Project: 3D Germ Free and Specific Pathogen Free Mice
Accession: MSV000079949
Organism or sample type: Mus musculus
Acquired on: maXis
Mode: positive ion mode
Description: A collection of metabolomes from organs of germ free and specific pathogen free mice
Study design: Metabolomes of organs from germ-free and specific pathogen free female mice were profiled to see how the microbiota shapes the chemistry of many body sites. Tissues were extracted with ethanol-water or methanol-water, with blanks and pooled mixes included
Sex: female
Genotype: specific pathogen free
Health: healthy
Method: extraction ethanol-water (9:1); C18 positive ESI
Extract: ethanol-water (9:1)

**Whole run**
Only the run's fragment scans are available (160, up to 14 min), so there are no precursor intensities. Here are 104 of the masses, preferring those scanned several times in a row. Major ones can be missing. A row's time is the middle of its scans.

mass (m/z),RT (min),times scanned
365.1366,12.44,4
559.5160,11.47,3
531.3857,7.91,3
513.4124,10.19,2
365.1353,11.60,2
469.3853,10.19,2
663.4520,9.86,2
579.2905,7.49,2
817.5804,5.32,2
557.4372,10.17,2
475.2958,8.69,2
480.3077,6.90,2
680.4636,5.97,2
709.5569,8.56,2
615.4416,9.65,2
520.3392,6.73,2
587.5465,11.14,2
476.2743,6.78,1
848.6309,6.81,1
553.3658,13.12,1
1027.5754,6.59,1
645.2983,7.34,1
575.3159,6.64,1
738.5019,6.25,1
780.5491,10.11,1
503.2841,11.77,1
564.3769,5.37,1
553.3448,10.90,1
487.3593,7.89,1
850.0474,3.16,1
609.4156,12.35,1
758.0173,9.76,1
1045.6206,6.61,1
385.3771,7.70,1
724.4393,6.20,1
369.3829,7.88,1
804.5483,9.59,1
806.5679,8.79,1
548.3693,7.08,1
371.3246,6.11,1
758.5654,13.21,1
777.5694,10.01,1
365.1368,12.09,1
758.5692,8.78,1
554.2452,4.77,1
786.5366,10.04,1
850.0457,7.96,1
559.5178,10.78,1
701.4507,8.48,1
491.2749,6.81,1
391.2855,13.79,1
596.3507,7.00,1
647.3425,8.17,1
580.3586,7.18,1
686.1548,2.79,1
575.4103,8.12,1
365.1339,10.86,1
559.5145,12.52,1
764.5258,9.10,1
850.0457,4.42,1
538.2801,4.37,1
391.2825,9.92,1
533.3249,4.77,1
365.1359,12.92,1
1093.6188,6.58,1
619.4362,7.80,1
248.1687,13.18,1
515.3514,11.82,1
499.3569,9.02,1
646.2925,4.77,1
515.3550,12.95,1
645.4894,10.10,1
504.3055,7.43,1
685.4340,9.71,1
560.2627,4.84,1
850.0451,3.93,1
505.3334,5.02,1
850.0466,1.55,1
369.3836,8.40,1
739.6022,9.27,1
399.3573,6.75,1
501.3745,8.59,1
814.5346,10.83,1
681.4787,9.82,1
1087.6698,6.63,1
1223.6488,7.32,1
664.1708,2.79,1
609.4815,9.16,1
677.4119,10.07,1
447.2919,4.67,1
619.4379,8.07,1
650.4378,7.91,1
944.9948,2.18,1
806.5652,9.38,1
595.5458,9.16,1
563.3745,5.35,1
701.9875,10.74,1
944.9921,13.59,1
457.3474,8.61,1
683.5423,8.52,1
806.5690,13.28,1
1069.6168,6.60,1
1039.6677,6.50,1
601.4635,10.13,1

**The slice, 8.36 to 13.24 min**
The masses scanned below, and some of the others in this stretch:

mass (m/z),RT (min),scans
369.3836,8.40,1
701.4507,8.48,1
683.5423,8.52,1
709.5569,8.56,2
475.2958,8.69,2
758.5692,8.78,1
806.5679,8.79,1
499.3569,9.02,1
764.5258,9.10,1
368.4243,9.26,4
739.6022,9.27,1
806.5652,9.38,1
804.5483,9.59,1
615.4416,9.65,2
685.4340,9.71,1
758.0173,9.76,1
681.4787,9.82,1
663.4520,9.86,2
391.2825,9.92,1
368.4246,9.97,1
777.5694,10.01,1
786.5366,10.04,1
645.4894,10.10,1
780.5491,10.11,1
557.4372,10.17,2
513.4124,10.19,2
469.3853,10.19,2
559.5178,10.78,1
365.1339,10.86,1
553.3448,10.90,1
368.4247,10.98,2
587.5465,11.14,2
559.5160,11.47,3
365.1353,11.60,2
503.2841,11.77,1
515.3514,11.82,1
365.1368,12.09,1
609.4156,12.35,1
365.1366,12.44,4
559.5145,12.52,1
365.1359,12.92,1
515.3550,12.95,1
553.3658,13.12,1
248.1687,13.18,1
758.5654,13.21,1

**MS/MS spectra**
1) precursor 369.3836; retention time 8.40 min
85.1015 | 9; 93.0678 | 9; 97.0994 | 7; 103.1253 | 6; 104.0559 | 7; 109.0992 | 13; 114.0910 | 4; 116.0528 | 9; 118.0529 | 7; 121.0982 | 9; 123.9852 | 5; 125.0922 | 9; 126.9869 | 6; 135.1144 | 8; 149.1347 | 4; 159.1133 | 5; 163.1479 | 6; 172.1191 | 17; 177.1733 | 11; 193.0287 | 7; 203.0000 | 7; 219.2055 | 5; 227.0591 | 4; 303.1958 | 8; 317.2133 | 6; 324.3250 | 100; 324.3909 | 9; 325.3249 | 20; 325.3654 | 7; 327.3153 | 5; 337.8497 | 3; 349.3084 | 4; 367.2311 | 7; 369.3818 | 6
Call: Ion C23H49N2O+, likely [M+H]+ of C23H48N2O; structure open.
Possible structures for C23H48N2O [M+H]+ (probability): Stearamidopropyl dimethylamine, CCCCCCCCCCCCCCCCCC(=O)NCCCN(C)C, p=0.46; N-[3-(dimethylamino)propyl]-16-methylheptadecanamide, CC(C)CCCCCCCCCCCCCCC(=O)NCCCN(C)C, p=0.17; none of these, p=0.37
Fragment ions: 85.1015 C6H13+; 114.0910 C6H12NO+; 163.1479 C12H19+; 324.3250 C21H42NO+ (loss of C2H7N); 369.3818 C23H49N2O+ (precursor)

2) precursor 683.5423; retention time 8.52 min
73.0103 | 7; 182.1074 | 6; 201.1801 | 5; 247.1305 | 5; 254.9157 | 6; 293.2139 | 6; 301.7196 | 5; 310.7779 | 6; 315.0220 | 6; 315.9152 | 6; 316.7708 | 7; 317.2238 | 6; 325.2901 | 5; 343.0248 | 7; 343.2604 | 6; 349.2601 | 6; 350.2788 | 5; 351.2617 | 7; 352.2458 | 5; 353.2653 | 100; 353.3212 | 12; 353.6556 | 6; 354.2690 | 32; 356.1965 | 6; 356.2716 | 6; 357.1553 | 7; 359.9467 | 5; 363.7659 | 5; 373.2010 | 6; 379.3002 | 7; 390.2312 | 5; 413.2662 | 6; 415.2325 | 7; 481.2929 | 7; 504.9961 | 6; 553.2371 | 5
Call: Ion formula probably C38H76NaO8+. This scan alone may not settle the call.
Fragment ions: 325.2901 C24H37+; 349.2601 C18H37O6+; 353.2653 C19H38NaO4+; 353.3212 C26H41+; 415.2325 C19H36NaO8+

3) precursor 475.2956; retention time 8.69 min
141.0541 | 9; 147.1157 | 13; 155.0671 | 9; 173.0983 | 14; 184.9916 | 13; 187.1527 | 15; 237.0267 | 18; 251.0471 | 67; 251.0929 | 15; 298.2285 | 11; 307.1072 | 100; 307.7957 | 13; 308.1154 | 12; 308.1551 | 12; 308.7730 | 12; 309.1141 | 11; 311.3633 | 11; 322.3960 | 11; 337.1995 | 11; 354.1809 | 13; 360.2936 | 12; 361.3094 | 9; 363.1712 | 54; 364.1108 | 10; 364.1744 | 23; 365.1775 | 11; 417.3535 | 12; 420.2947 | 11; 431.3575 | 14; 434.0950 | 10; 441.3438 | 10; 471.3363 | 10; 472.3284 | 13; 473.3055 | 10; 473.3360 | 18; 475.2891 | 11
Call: Ion formula probably C28H44O4P+.

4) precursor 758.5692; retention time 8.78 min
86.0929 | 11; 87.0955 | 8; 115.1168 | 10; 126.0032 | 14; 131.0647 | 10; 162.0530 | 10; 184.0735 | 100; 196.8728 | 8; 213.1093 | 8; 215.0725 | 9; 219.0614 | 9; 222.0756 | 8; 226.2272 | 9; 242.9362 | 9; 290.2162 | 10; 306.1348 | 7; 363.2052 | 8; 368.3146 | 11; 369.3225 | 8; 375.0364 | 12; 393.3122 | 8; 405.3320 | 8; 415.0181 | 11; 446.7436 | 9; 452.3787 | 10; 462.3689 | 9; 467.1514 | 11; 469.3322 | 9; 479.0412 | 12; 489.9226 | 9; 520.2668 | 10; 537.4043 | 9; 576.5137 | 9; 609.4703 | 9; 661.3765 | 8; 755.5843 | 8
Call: [M+H]+ of PC 34:2, C42H80NO8P (rule-based lipid annotation).
Fragment ions: 184.0735 C5H15NO4P+; 222.0756 C11H12NO4+; 306.1348 C16H20NO5+; 368.3146 C22H42NO3+; 393.3122 C21H46O4P+; 462.3689 C25H53NO4P+; 537.4043 C32H58O4P+

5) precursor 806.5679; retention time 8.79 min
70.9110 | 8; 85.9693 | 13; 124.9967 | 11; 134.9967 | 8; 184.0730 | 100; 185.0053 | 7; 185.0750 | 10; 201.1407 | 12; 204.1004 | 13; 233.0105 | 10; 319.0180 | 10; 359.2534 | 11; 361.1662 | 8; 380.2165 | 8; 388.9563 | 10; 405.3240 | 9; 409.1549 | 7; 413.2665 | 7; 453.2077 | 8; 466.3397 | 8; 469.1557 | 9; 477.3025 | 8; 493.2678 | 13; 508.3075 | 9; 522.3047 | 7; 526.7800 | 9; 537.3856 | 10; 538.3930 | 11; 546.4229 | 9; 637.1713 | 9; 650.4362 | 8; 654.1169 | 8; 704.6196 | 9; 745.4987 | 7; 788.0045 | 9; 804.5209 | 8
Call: Ion formula probably C46H81NO8P+.
Fragment ions: 184.0730 C5H15NO4P+; 409.1549 C24H26O4P+

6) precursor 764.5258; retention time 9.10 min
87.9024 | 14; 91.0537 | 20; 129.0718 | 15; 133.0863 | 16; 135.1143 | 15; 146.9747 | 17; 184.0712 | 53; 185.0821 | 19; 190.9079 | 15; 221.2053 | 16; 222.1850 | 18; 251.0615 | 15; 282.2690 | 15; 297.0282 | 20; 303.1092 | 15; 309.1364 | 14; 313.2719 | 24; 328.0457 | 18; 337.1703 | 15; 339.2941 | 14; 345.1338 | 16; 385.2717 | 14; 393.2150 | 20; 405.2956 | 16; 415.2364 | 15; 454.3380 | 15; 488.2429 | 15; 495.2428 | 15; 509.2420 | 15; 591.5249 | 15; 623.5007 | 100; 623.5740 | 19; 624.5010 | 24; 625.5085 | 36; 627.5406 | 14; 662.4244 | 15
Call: Ion formula probably C43H75NO8P+. This scan alone may not settle the call.

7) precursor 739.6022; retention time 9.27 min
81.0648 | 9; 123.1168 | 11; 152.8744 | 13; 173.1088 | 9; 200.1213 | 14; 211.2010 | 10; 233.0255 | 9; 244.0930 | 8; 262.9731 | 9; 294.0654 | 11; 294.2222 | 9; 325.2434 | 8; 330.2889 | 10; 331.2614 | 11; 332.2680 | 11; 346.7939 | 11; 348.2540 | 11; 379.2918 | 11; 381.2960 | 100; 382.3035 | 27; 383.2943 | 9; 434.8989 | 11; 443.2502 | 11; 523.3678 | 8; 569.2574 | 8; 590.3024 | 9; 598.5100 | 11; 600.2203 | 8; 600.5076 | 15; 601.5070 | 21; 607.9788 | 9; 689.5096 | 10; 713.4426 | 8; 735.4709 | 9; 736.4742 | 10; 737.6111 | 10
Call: Ion formula C42H84NaO8+; adduct and structure open. This scan alone may not settle the call.
Fragment ions: 123.1168 C9H15+; 233.0255 C6H10NaO8+; 381.2960 C21H42NaO4+; 601.5070 C35H69O7+

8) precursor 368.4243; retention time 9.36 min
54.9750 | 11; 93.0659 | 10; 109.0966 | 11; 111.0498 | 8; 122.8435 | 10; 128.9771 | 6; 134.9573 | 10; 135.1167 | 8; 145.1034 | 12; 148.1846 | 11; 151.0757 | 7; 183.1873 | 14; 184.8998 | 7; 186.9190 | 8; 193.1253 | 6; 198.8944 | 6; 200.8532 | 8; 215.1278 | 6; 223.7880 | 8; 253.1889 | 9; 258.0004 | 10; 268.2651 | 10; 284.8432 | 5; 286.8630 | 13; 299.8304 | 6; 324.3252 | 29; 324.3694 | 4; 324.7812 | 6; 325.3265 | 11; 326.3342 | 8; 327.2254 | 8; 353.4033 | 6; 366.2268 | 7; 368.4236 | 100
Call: Ion formula probably C25H54N+. This scan alone may not settle the call. Some main peaks are unassigned, so the spectrum may be mixed.

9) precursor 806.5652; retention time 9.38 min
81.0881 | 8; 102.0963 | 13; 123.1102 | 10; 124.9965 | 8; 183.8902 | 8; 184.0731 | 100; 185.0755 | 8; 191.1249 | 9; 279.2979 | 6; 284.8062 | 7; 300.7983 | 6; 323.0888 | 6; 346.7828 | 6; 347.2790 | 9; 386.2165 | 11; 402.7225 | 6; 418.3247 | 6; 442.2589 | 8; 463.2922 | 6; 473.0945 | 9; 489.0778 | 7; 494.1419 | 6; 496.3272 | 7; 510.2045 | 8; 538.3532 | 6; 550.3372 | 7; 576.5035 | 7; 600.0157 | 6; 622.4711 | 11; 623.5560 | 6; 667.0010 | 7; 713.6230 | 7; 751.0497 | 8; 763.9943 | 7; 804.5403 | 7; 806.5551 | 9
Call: Level 3: PC 38:6 | C46H80NO8P | [M+H]+.
Fragment ions: 184.0731 C5H15NO4P+; 323.0888 C12H20O8P+; 347.2790 C19H39O5+; 538.3532 C26H53NO8P+

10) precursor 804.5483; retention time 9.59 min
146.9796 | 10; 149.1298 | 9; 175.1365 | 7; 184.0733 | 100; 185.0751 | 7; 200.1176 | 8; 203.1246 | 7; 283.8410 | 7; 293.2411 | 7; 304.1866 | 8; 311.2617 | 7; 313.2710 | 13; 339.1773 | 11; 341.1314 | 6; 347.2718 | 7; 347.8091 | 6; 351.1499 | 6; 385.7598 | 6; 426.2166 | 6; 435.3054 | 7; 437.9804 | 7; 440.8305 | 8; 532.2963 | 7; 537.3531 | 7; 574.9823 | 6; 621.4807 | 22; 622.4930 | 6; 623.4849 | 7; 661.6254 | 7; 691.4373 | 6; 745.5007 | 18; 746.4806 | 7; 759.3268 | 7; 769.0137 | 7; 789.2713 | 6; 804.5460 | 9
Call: A weak lead: PC 38:7, C46H78NO8P, [M+H]+. This scan alone may not settle the call.
Fragment ions: 184.0733 C5H15NO4P+; 435.3054 C33H39+; 537.3531 C27H54O8P+; 691.4373 C39H64O8P+; 745.5007 C43H72NO7P+•; 804.5460 C46H79NO8P+ (precursor)

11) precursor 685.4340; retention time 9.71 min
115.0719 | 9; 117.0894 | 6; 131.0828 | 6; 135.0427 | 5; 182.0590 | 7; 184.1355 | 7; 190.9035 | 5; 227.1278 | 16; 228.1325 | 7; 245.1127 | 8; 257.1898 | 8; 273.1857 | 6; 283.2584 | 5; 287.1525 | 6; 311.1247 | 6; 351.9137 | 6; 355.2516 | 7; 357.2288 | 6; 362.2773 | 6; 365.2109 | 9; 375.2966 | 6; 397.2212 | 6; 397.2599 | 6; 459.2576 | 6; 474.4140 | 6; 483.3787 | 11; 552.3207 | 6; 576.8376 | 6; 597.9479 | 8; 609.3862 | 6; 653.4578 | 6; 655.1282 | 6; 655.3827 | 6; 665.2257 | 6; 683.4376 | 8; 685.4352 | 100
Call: Ion formula C42H63NaO4P+; adduct and structure open. This ion alone may not settle the call.

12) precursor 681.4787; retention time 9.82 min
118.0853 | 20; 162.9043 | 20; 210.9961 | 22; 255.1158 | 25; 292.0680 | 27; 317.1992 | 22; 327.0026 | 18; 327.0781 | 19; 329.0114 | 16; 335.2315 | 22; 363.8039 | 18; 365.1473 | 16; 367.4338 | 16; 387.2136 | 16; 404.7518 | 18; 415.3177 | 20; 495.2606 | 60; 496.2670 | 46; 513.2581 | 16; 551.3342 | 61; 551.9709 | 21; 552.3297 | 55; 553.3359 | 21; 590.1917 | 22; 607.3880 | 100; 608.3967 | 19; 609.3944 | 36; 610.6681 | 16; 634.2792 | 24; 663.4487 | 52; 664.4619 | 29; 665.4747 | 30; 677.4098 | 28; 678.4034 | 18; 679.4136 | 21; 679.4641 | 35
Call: Ion formula probably C42H67NO4P+. The selected precursor is its M+1 isotope peak.

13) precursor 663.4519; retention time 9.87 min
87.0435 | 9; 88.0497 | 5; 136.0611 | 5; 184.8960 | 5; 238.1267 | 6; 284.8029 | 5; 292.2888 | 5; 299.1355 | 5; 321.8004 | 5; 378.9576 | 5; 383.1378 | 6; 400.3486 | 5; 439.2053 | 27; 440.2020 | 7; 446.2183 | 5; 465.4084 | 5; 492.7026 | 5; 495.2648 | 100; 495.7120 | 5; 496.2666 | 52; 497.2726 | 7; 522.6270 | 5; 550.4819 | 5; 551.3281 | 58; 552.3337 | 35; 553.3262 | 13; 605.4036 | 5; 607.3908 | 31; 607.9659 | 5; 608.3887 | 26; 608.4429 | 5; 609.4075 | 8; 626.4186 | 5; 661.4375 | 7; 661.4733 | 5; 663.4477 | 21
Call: Likely Tris(2,4-di-tert-butylphenyl)phosphate, CC(C)(C)c1ccc(OP(=O)(Oc2ccc(C(C)(C)C)cc2C(C)(C)C)Oc2ccc(C(C)(C)C)cc2C(C)(C)C)c(C(C)(C)C)c1 (C42H63O4P, [M+H]+).
Possible structures for C42H63O4P [M+H]+ (probability): Tris(2,4-di-tert-butylphenyl)phosphate, CC(C)(C)c1ccc(OP(=O)(Oc2ccc(C(C)(C)C)cc2C(C)(C)C)Oc2ccc(C(C)(C)C)cc2C(C)(C)C)c(C(C)(C)C)c1, p=0.80; none of these, p=0.20
Fragment ions: 439.2053 C26H32O4P+; 495.2648 C30H40O4P+; 551.3281 C34H48O4P+; 552.3337 C34H49O4P+•; 607.3908 C38H56O4P+ (loss of C4H8); 609.4075 C38H58O4P+ (loss of C4H6); 663.4477 C42H64O4P+ (precursor)

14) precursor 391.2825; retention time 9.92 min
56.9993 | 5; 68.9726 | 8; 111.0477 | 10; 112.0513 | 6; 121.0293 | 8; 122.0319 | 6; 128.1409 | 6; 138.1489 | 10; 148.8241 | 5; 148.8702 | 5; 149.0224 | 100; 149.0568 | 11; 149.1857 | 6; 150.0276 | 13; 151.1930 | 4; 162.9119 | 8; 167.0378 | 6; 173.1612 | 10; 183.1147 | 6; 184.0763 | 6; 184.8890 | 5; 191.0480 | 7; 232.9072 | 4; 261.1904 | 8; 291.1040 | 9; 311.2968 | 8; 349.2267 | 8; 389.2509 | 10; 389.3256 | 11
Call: Ion C24H39O4+, likely [M+H]+ of C24H38O4; structure open.
Fragment ions: 121.0293 C7H5O2+; 149.0224 C8H5O3+

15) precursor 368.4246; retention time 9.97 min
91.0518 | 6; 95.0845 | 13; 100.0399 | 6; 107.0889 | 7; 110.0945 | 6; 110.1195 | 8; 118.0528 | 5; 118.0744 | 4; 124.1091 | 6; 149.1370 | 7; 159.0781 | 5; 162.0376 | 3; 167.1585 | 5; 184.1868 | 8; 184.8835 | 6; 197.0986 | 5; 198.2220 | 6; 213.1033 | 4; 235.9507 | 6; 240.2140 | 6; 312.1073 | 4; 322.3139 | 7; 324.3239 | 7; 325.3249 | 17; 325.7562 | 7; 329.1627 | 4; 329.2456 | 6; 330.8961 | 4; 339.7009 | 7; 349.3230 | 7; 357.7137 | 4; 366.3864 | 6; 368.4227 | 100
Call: Ion formula probably C25H54N+.

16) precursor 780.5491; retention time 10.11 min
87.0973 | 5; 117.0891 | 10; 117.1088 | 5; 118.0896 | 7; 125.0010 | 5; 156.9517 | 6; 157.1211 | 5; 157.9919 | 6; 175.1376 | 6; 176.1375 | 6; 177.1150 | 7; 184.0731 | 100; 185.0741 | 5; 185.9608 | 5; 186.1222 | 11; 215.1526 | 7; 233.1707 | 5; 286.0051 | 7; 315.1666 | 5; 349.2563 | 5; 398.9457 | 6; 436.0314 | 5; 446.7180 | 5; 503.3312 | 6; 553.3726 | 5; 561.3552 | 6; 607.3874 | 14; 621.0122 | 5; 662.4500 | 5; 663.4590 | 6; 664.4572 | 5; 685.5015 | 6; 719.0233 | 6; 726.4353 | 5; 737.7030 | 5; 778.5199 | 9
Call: Level 3: PC 36:5 | C44H78NO8P | [M+H]+.
Fragment ions: 184.0731 C5H15NO4P+; 503.3312 C30H48O4P+; 561.3552 C29H54O8P+

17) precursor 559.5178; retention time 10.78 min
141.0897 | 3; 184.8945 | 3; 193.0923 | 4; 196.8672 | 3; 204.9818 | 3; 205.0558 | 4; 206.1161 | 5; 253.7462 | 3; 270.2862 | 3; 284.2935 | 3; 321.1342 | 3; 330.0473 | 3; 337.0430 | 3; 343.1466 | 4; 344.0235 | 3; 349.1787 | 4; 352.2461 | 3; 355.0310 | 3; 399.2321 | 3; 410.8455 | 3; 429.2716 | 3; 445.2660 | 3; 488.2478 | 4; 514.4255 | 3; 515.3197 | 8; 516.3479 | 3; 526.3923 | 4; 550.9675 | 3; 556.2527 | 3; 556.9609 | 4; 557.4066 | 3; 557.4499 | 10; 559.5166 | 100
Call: Ion formula probably C34H68N2NaO2+. This ion alone may not settle the call.

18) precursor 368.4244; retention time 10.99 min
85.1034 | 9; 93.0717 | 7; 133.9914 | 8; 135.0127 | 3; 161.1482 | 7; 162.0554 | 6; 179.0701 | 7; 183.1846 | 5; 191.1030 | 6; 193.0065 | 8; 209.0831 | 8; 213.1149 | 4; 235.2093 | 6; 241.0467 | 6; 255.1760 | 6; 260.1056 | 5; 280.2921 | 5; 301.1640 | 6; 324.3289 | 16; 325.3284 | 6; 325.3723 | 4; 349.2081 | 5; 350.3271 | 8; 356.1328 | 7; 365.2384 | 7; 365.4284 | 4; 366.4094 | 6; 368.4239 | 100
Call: Ion formula probably C25H54N+. This scan alone may not settle the call.

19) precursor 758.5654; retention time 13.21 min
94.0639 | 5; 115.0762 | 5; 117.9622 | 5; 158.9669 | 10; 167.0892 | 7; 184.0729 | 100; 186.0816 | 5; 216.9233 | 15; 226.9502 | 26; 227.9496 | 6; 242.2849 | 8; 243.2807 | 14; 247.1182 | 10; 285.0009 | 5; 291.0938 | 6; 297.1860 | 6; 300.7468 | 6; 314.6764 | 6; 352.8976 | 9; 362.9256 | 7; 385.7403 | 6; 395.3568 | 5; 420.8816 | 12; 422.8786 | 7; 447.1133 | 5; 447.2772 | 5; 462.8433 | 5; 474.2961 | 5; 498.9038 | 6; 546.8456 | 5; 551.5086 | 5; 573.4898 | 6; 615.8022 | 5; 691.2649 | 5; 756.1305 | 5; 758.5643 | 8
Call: phosphatidylcholine; PC 34:2; C42H80NO8P; [M+H]+.
Fragment ions: 115.0762 C6H11O2+; 184.0729 C5H15NO4P+; 242.2849 C16H36N+; 297.1860 C20H25O2+; 474.2961 C24H45NO6P+; 573.4898 C37H65O4+; 758.5643 C42H81NO8P+ (precursor)

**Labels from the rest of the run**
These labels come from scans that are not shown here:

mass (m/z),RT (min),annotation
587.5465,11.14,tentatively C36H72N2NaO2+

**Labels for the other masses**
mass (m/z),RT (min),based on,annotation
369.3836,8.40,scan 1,probably C23H48N2O [M+H]+
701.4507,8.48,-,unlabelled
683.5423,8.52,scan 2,tentatively C38H76NaO8+
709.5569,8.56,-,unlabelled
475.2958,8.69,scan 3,tentatively C28H44O4P+
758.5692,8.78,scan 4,"PC 34:2, C42H80NO8P [M+H]+"
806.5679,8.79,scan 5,tentatively C46H81NO8P+
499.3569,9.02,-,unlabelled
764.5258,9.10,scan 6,tentatively C43H75NO8P+
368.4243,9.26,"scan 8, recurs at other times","tentatively C25H54N+ (the spectrum may be mixed) (perhaps background, or a peak's tail)"
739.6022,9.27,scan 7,probably C42H84NaO8+
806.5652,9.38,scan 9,"PC 38:6, C46H80NO8P [M+H]+"
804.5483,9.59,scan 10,"tentatively PC 38:7, C46H78NO8P [M+H]+"
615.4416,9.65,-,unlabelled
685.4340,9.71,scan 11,probably C42H63NaO4P+
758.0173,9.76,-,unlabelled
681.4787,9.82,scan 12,perhaps an isotope peak of C42H67NO4P+
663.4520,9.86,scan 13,"likely Tris(2,4-di-tert-butylphenyl)phosphate, C42H63O4P [M+H]+, usually a lab contaminant"
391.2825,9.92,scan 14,probably C24H38O4 [M+H]+
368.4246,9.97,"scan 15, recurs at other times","tentatively C25H54N+ (perhaps background, or a peak's tail)"
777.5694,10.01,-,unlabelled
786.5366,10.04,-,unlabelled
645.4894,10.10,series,"probably an ethoxylated polymer, in a series with steps of C2H4O"
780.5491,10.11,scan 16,"PC 36:5, C44H78NO8P [M+H]+"
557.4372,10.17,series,"probably an ethoxylated polymer, in a series with steps of C2H4O"
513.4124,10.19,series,"probably an ethoxylated polymer, in a series with steps of C2H4O"
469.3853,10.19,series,"probably an ethoxylated polymer, in a series with steps of C2H4O"
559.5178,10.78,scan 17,tentatively C34H68N2NaO2+
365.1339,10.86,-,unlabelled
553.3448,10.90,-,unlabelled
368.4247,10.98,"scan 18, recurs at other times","tentatively C25H54N+ (perhaps background, or a peak's tail)"
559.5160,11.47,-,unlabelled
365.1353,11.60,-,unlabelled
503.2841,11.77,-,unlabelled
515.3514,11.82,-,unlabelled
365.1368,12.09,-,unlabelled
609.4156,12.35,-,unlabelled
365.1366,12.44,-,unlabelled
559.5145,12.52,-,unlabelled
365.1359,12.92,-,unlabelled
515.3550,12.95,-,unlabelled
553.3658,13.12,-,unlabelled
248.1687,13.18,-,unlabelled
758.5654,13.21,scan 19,"PC 34:2, C42H80NO8P [M+H]+"